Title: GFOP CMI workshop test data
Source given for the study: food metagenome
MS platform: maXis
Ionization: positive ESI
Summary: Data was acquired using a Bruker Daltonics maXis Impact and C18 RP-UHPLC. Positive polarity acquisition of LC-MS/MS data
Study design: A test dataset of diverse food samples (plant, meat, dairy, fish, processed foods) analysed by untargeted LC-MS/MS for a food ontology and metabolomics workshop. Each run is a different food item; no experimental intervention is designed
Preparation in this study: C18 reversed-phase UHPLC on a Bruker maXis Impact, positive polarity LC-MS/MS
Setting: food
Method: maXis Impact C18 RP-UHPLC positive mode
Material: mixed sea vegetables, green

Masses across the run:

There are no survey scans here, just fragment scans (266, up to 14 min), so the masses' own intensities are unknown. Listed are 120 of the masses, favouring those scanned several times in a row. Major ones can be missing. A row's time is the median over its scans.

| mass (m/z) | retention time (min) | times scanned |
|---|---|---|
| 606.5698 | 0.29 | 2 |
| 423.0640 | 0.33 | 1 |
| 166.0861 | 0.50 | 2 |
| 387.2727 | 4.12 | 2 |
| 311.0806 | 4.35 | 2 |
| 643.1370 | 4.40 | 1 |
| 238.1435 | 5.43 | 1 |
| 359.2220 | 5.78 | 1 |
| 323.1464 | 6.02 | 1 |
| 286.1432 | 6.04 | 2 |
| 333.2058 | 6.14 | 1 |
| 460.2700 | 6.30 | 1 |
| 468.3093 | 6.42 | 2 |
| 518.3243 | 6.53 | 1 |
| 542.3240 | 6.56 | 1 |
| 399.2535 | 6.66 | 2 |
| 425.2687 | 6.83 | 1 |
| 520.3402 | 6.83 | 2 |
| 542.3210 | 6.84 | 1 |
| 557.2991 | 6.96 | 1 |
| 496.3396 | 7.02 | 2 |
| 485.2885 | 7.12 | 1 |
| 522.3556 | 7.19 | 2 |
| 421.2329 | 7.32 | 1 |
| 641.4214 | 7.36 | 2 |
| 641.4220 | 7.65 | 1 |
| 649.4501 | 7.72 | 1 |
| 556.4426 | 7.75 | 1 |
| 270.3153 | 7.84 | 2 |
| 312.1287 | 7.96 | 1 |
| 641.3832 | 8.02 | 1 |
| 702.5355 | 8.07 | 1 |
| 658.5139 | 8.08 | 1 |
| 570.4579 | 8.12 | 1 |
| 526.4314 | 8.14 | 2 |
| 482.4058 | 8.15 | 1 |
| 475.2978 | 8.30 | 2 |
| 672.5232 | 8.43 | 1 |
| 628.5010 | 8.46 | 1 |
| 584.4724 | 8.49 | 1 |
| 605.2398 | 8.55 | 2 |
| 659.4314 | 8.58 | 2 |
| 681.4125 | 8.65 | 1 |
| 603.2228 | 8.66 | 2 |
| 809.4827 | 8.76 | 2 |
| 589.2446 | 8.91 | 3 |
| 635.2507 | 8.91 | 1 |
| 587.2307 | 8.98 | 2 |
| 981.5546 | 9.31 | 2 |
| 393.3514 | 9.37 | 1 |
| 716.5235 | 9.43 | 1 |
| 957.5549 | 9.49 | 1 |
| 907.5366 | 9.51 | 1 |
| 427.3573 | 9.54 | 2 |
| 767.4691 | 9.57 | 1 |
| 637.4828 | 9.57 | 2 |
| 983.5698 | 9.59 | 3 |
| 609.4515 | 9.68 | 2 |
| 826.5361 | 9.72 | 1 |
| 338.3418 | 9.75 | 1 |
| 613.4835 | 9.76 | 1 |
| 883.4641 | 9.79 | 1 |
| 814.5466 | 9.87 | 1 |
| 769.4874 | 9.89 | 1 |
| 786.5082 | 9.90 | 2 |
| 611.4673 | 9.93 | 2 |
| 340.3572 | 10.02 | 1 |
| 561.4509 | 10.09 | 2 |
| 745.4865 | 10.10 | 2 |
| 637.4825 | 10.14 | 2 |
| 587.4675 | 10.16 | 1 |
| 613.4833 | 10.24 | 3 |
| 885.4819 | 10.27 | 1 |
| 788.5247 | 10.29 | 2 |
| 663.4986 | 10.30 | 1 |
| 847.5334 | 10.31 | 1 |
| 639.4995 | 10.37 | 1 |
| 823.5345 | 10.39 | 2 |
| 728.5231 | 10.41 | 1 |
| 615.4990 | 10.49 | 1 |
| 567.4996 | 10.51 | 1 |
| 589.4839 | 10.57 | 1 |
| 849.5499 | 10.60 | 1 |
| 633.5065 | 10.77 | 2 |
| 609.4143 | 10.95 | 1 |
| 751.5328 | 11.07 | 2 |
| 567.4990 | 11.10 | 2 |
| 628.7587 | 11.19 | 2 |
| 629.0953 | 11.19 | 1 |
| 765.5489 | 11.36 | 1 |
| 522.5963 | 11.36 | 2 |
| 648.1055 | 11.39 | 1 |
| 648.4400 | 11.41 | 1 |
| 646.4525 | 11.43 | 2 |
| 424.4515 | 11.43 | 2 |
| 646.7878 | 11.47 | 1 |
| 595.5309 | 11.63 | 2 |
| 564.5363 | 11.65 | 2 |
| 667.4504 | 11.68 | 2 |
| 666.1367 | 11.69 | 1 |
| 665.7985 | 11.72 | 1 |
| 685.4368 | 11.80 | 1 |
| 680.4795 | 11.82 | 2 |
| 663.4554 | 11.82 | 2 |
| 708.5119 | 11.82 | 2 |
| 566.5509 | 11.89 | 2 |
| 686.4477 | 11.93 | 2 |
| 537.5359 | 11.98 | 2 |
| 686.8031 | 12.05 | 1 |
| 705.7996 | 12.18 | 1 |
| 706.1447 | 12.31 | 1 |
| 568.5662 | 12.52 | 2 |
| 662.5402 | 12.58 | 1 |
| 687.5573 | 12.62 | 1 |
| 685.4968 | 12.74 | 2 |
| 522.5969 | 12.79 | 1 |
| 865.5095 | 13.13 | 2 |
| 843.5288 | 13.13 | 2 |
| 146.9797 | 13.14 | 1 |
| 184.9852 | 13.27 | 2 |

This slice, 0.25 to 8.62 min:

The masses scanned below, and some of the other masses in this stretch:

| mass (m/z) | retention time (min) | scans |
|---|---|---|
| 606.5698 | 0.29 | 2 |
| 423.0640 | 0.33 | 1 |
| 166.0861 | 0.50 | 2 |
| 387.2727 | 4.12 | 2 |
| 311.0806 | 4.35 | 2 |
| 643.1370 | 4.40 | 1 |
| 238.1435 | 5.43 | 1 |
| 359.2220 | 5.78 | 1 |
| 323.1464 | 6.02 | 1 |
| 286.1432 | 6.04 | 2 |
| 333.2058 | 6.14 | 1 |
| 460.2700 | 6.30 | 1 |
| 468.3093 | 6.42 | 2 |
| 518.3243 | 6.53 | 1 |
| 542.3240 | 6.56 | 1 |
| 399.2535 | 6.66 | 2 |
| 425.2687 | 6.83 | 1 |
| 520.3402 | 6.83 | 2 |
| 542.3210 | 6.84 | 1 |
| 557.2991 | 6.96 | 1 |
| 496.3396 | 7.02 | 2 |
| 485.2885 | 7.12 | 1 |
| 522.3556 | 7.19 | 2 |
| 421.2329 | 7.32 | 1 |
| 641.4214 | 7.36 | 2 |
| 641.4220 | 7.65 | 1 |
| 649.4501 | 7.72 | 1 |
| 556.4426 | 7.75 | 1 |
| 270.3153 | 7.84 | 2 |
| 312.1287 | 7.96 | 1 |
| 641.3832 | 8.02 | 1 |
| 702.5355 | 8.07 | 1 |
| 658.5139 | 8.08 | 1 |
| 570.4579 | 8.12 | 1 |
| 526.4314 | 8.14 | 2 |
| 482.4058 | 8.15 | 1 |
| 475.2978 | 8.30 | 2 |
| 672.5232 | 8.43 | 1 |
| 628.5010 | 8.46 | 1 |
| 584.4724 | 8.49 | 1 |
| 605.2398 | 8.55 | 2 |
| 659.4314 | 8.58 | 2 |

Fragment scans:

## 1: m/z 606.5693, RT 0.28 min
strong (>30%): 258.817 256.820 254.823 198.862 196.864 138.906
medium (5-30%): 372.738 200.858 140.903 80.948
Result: Likely inorganic or metal-containing ion.

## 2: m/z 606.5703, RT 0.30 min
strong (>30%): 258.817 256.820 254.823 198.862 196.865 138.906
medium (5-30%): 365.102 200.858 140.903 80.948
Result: Likely inorganic or metal-containing ion.

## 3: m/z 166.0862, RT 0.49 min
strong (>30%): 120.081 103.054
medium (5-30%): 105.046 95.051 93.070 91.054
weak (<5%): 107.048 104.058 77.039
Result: [M+H]+ of Phenylalanine (C9H11NO2); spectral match. c1cccc(CC(N)C(=O)O)c1.
Fragment ions: 91.054: C7H7+ benzyl/tropylium; 93.070: C7H9+ from *Cc1ccccc1; 103.054: C8H7+ loss of CH5NO2; 120.081: C8H10N+ phenylalanine immonium

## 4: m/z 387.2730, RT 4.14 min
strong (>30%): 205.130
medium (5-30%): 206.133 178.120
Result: Ion formula C20H36N4NaO2+; adduct and structure open.
Fragment ions: 178.120: C9H17NNaO+; 205.130: C10H18N2NaO+

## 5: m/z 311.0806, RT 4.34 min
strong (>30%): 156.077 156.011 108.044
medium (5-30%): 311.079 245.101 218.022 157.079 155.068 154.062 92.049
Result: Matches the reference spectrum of Sulfadimethoxine. Formula C12H14N4O4S, ion [M+H]+, structure COc1cc(NS(=O)(=O)c2ccc(N)cc2)nc(OC)n1. Alternative with the same formula: Sulfadoxine (COc1ncnc(NS(=O)(=O)c2ccc(N)cc2)c1OC). Class: Benzenoids > Benzene and substituted derivatives.
Fragment ions: 92.049: C6H6N+; 108.044: C6H6NO+; 154.062: C8H10O3+•; 155.068: C6H9N3O2+•; 156.011: C6H6NO2S+; 156.077: C6H10N3O2+; 218.022: C6H8N3O4S+ loss of C6H7N; 245.101: C12H13N4O2+ loss of H2O2S; 311.079: C12H15N4O4S+ precursor

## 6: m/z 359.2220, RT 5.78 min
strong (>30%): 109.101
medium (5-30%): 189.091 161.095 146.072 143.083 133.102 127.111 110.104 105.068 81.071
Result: Ion C22H31O4+, likely [M+H]+ of C22H30O4; structure open.
Fragment ions: 109.101: C8H13+; 127.111: C8H15O+; 133.102: C10H13+; 146.072: C10H10O+•; 161.095: C11H13O+; 189.091: C12H13O2+

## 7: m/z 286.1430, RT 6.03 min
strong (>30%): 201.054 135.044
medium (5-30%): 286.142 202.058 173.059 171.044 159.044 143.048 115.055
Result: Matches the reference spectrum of Piperine. Formula C17H19NO3, ion [M+H]+, structure C1CCCCN1C(=O)C=CC=Cc1ccc2c(c1)OCO2. Class: Alkaloids and derivatives.
Fragment ions: 115.055: C9H7+; 135.044: C8H7O2+; 143.048: C10H7O+; 159.044: C10H7O2+; 171.044: C11H7O2+; 173.059: C11H9O2+ from *C=CC=Cc1ccc2c(c1)OCO2; 201.054: C12H9O3+ from *C(=O)C=CC=Cc1ccc2c(c1)OCO2; 286.142: C17H20NO3+ precursor

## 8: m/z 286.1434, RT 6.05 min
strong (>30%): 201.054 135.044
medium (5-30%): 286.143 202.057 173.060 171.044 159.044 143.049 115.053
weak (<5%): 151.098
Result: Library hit: Piperine; C17H19NO3; [M+H]+; O=C(C=CC=Cc1ccc2c(c1)OCO2)N1CCCCC1.
Fragment ions: 115.053: C9H7+; 135.044: C8H7O2+; 143.049: C10H7O+; 159.044: C10H7O2+; 171.044: C11H7O2+; 173.060: C11H9O2+ from *C=CC=Cc1ccc2c(c1)OCO2; 201.054: C12H9O3+ from *C(=O)C=CC=Cc1ccc2c(c1)OCO2; 286.143: C17H20NO3+ precursor

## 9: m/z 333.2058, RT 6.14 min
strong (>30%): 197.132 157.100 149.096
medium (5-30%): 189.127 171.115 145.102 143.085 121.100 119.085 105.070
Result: Ion formula C20H29O4+; adduct and structure open.
Fragment ions: 105.070: C8H9+; 119.085: C9H11+; 121.100: C9H13+; 143.085: C11H11+; 145.102: C11H13+; 149.096: C10H13O+; 189.127: C13H17O+; 197.132: C15H17+

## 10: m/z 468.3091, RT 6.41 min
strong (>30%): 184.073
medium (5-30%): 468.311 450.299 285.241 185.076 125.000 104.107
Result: [M+H]+ of LPC 14:0, C22H46NO7P (rule-based lipid annotation).
Fragment ions: 104.107: C5H14NO+; 125.000: C2H6O4P+; 184.073: C5H15NO4P+; 285.241: C17H33O3+; 450.299: C22H45NO6P+ loss of H2O; 468.311: C22H47NO7P+ precursor

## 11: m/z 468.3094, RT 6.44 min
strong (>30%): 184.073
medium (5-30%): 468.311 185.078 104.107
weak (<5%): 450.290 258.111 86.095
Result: lysophosphatidylcholine; LPC 14:0; C22H46NO7P; [M+H]+.
Fragment ions: 104.107: C5H14NO+; 184.073: C5H15NO4P+; 468.311: C22H47NO7P+ precursor

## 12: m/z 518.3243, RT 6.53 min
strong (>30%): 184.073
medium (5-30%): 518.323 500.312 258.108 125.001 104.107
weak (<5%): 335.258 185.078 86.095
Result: Level 3: LPC 18:3 | C26H48NO7P | [M+H]+.
Fragment ions: 104.107: C5H14NO+; 184.073: C5H15NO4P+; 500.312: C26H47NO6P+ loss of H2O; 518.323: C26H49NO7P+ precursor

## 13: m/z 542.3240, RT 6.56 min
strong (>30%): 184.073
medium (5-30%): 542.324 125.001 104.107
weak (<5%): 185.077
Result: Fragments are those of a lysophosphatidylcholine. Mass fits LPC 20:5, C28H48NO7P, as [M+H]+.
Fragment ions: 104.107: C5H14NO+; 184.073: C5H15NO4P+; 542.324: C28H49NO7P+ precursor

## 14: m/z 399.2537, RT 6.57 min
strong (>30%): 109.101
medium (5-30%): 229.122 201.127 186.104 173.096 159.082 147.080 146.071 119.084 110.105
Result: Ion C25H35O4+, likely [M+H]+ of C25H34O4; structure open. Class: Prenol lipids.
Fragment ions: 109.101: C8H13+; 119.084: C9H11+; 147.080: C10H11O+; 173.096: C12H13O+; 186.104: C13H14O+•; 201.127: C14H17O+; 229.122: C15H17O2+

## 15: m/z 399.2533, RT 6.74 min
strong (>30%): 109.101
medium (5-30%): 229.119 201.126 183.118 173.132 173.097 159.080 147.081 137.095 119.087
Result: By mass alone: 173.132 C13H17+, 109.101 C8H13+.

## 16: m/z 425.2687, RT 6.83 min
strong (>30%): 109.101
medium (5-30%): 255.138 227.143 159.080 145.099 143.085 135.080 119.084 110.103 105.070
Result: Tentatively Apo-10a(2)-fucoxanthinal, CC(C=CC=O)=CC=CC=C(C)C=CC=C(C)C(=O)CC12OC1(C)CC(O)CC2(C)C or a related isomer (C27H36O4, [M+H]+). Class: Prenol lipids.
Ranked candidates for C27H36O4 [M+H]+: Apo-10a(2)-fucoxanthinal, CC(C=CC=O)=CC=CC=C(C)C=CC=C(C)C(=O)CC12OC1(C)CC(O)CC2(C)C 40%; CC(C=CC=O)=CC=CC=C(C)C=CC=C(C)C(=O)CC(=O)C1(C)CC(O)CC1(C)C (in silico) 5%; none of these 55%
Fragment ions: 105.070: C8H9+; 109.101: C8H13+; 135.080: C9H11O+; 143.085: C11H11+; 159.080: C11H11O+; 227.143: C16H19O+; 255.138: C17H19O2+

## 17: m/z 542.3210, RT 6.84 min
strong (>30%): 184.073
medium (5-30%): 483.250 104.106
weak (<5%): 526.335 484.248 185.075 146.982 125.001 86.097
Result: Ion formula probably C26H50NNaO7P+. Class: Glycerophospholipids.
Fragment ions: 86.097: C5H12N+; 104.106: C5H14NO+; 125.001: C2H6O4P+; 483.250: C23H41NaO7P+ loss of C3H9N

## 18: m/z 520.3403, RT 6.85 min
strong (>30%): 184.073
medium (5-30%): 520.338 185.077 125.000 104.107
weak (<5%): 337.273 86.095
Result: Fragments are those of a lysophosphatidylcholine. Mass fits LPC 18:2, C26H50NO7P, as [M+H]+.
Fragment ions: 86.095: C5H12N+; 104.107: C5H14NO+; 125.000: C2H6O4P+; 184.073: C5H15NO4P+; 520.338: C26H51NO7P+ precursor

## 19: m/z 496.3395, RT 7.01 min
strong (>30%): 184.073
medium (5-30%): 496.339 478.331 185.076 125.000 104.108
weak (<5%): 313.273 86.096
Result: lysophosphatidylcholine; LPC 16:0; C24H50NO7P; [M+H]+. Branching and the place of the chain on the backbone are not determined.
Fragment ions: 104.108: C5H14NO+; 125.000: C2H6O4P+; 184.073: C5H15NO4P+; 313.273: C19H37O3+; 496.339: C24H51NO7P+ precursor

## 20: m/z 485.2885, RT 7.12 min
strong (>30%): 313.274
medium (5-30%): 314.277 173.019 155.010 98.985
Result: Likely the lipid LPG 16:0 (C22H45O9P, [M+H]+).
Fragment ions: 98.985: H4O4P+; 155.010: C3H8O5P+; 313.274: C19H37O3+

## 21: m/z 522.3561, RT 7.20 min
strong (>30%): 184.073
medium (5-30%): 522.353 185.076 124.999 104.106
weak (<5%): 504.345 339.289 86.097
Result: Level 3: LPC 18:1 | C26H52NO7P | [M+H]+.
Fragment ions: 86.097: C5H12N+; 104.106: C5H14NO+; 124.999: C2H6O4P+; 184.073: C5H15NO4P+; 339.289: C21H39O3+; 504.345: C26H51NO6P+ loss of H2O; 522.353: C26H53NO7P+ precursor

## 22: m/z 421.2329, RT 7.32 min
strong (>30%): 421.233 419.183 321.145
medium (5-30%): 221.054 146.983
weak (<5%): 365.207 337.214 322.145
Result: Ion formula C18H39NaO7P+; adduct and structure open. This scan alone may not settle the call.

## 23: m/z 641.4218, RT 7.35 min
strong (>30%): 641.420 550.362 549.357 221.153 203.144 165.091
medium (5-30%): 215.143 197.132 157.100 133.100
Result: By mass alone: 157.100 C12H13+, 133.100 C10H13+.

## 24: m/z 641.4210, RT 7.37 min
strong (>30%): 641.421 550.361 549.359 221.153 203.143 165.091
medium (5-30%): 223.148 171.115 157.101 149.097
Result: By mass alone: 157.101 C12H13+, 149.097 C10H13O+.

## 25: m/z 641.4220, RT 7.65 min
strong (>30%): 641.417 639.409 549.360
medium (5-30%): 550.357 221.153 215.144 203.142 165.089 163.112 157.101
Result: Neutral losses: C3H9NO2 to 550.357. By mass alone: 157.101 C12H13+.

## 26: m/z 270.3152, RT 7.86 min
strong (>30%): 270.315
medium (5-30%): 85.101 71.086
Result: Ion formula C18H40N+; adduct and structure open. Class: Organonitrogen compounds.
Fragment ions: 71.086: C5H11+; 85.101: C6H13+; 270.315: C18H40N+ precursor

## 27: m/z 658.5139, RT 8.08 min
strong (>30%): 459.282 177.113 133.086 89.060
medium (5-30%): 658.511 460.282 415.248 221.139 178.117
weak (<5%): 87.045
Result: Ion C33H72NO11+, likely [M+NH4]+ of C33H68O11; structure open. Class: Organooxygen compounds.
Ranked candidates for C33H68O11 [M+NH4]+: CCCCCCCCCCCC(C)OCCOCCOCCOCCOCCOCCOCCOCCOCCOCCO 13%; C13-Alcohol-10-ethoxylate, CCCCCCCCCCCCCOCCOCCOCCOCCOCCOCCOCCOCCOCCOCCO 11%; none of these 76%
Fragment ions: 87.045: C4H7O2+; 89.060: C4H9O2+; 133.086: C6H13O3+; 177.113: C8H17O4+; 221.139: C10H21O5+; 658.511: C33H72NO11+ precursor

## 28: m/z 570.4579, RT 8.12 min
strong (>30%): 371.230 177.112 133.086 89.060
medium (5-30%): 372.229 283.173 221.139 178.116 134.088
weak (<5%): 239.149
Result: Ion C29H64NO9+, likely [M+NH4]+ of C29H60O9; structure open.
Ranked candidates for C29H60O9 [M+NH4]+: CCCCCCCCCCCC(C)OCCOCCOCCOCCOCCOCCOCCOCCO 26%; CCCCCCCCCCCCCOCCOCCOCCOCCOCCOCCOCCOCCO 14%; CCCCCCCCCCC(CC)OCCOCCOCCOCCOCCOCCOCCOCCO (in silico) 4%; CCCCCCC(CCCCCC)OCCOCCOCCOCCOCCOCCOCCOCCO (in silico) 3%; none of these 53%
Fragment ions: 89.060: C4H9O2+; 133.086: C6H13O3+; 177.112: C8H17O4+; 221.139: C10H21O5+; 239.149: C10H23O6+

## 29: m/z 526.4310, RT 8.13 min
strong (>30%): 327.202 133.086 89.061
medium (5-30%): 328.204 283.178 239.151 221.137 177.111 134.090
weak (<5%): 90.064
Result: Ion C27H60NO8+, likely [M+NH4]+ of C27H56O8; structure open. Class: Organooxygen compounds.
Ranked candidates for C27H56O8 [M+NH4]+: CCCCCCCCCCCCCOCCOCCOCCOCCOCCOCCOCCO 19%; CCCCCCCCCCCC(C)OCCOCCOCCOCCOCCOCCOCCO (in silico) 10%; none of these 71%
Fragment ions: 239.151: C13H21NO3+•; 327.202: C14H31O8+

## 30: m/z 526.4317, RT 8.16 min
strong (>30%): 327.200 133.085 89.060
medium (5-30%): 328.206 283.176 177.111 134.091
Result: Ion C27H60NO8+, likely [M+NH4]+ of C27H56O8; structure open. Class: Organooxygen compounds.
Ranked candidates for C27H56O8 [M+NH4]+: CCCCCCCCCCCCCOCCOCCOCCOCCOCCOCCOCCO 19%; CCCCCCCCCCCC(C)OCCOCCOCCOCCOCCOCCOCCO (in silico) 10%; none of these 71%
Fragment ions: 327.200: C14H31O8+

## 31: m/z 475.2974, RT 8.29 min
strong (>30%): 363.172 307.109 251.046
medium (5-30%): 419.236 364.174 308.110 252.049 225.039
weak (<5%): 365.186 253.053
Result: Ion C28H44O4P+, likely [M+H]+ of C28H43O4P; structure open. Class: Organic phosphoric acids and derivatives.
Fragment ions: 251.046: C12H12O4P+; 307.109: C16H20O4P+; 363.172: C20H28O4P+; 365.186: C20H30O4P+

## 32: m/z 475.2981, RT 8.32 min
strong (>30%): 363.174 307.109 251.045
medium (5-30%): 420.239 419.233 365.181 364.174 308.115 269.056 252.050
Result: Ion C28H44O4P+, likely [M+H]+ of C28H43O4P; structure open. Class: Organic phosphoric acids and derivatives.
Fragment ions: 251.045: C12H12O4P+; 307.109: C16H20O4P+; 419.233: C24H36O4P+ loss of C4H8

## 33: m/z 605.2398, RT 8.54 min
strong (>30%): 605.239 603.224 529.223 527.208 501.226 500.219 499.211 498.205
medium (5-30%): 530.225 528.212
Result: Tentative formulas, best first: C35H33N4O6+ 0.10.

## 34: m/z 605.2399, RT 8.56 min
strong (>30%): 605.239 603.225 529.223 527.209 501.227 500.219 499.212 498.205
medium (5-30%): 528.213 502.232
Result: Tentative formulas, best first: C35H33N4O6+ 0.11.

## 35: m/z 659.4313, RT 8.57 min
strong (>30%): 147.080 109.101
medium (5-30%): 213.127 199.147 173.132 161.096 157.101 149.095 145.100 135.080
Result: [M+H]+, C42H58O6, CC(=O)OC1CC(C)(C)C(=C=CC(C)=CC=CC(C)=CC=CC=C(C)C=CC=C(C)C(=O)CC23OC2(C)CC(O)CC3(C)C)C(C)(O)C1, Fucoxanthin [level 2].
Fragment ions: 109.101: C8H13+; 135.080: C9H11O+; 145.100: C11H13+; 147.080: C10H11O+; 149.095: C10H13O+; 157.101: C12H13+; 161.096: C11H13O+; 173.132: C13H17+; 199.147: C15H19+; 213.127: C15H17O+

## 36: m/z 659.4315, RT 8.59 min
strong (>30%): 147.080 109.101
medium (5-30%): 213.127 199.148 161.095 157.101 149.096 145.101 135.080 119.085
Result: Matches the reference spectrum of Fucoxanthin. Formula C42H58O6, ion [M+H]+, structure CC(=O)OC1CC(C)(C)C(=C=CC(C)=CC=CC(C)=CC=CC=C(C)C=CC=C(C)C(=O)CC23OC2(C)CC(O)CC3(C)C)C(C)(O)C1.
Fragment ions: 109.101: C8H13+; 119.085: C9H11+; 135.080: C9H11O+; 145.101: C11H13+; 147.080: C10H11O+; 149.096: C10H13O+; 157.101: C12H13+; 161.095: C11H13O+; 199.148: C15H19+; 213.127: C15H17O+

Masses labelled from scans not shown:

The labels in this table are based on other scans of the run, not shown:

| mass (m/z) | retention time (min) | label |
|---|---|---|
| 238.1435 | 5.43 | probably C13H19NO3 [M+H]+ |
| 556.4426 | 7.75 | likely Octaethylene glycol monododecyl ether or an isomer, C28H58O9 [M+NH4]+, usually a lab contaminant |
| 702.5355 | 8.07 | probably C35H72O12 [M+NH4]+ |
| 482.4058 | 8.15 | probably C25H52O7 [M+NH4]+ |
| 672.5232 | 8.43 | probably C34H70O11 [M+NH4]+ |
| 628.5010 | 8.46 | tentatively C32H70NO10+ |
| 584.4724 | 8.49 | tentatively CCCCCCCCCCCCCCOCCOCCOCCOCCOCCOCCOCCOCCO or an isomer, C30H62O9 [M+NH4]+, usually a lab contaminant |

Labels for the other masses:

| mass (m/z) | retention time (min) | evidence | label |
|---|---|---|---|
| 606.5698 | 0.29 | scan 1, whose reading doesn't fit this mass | no label |
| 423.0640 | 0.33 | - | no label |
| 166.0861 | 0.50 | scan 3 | putatively Phenylalanine, C9H11NO2 [M+H]+ |
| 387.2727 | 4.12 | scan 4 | C20H36N4NaO2+ |
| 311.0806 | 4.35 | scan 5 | putatively Sulfadimethoxine or an isomer, C12H14N4O4S [M+H]+, often an added standard |
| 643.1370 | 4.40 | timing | probably [2M+Na]+ of the molecule that gives 311.0806 (putatively Sulfadimethoxine or an isomer), often an added standard |
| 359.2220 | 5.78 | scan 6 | probably C22H30O4 [M+H]+ |
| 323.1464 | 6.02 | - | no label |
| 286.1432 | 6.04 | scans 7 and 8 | putatively Piperine, C17H19NO3 [M+H]+ |
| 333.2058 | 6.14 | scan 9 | C20H29O4+ |
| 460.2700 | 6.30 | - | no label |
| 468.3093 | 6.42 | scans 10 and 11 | LPC 14:0, C22H46NO7P [M+H]+ |
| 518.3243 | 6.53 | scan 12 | LPC 18:3, C26H48NO7P [M+H]+ |
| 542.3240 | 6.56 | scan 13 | LPC 20:5, C28H48NO7P [M+H]+ |
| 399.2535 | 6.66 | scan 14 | probably C25H34O4 [M+H]+ |
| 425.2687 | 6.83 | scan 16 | tentatively Apo-10a(2)-fucoxanthinal or an isomer, C27H36O4 [M+H]+ |
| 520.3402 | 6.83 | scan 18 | LPC 18:2, C26H50NO7P [M+H]+ |
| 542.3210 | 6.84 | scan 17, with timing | probably [M+Na]+ of the molecule that gives 520.3402 (LPC 18:2) |
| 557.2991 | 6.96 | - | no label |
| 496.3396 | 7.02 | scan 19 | LPC 16:0, C24H50NO7P [M+H]+ |
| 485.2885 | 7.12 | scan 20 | likely LPG 16:0, C22H45O9P [M+H]+ |
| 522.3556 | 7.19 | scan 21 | LPC 18:1, C26H52NO7P [M+H]+ |
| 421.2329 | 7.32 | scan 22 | probably C18H39NaO7P+ |
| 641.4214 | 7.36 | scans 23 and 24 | no label |
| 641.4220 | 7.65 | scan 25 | no label |
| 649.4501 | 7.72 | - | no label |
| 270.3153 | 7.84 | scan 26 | C18H40N+ |
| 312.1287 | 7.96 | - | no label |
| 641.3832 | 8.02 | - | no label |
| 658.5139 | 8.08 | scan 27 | probably C33H68O11 [M+NH4]+ |
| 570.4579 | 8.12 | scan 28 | probably C29H60O9 [M+NH4]+ |
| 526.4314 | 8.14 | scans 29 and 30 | probably C27H56O8 [M+NH4]+ |
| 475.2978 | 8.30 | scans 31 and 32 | probably C28H43O4P [M+H]+ |
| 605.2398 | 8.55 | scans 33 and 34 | no label |
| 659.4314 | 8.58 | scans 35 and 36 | putatively Fucoxanthin, C42H58O6 [M+H]+ |

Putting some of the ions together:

- At 4.35 min, 2 masses probably come from one molecule, putatively Sulfadimethoxine or an isomer (C12H14N4O4S), often an added standard: 311.0806 [M+H]+ and 643.1370 [2M+Na]+.
- At 6.83 min, 2 masses probably come from one molecule, LPC 18:2 (C26H50NO7P): 520.3402 [M+H]+ and 542.3210 [M+Na]+.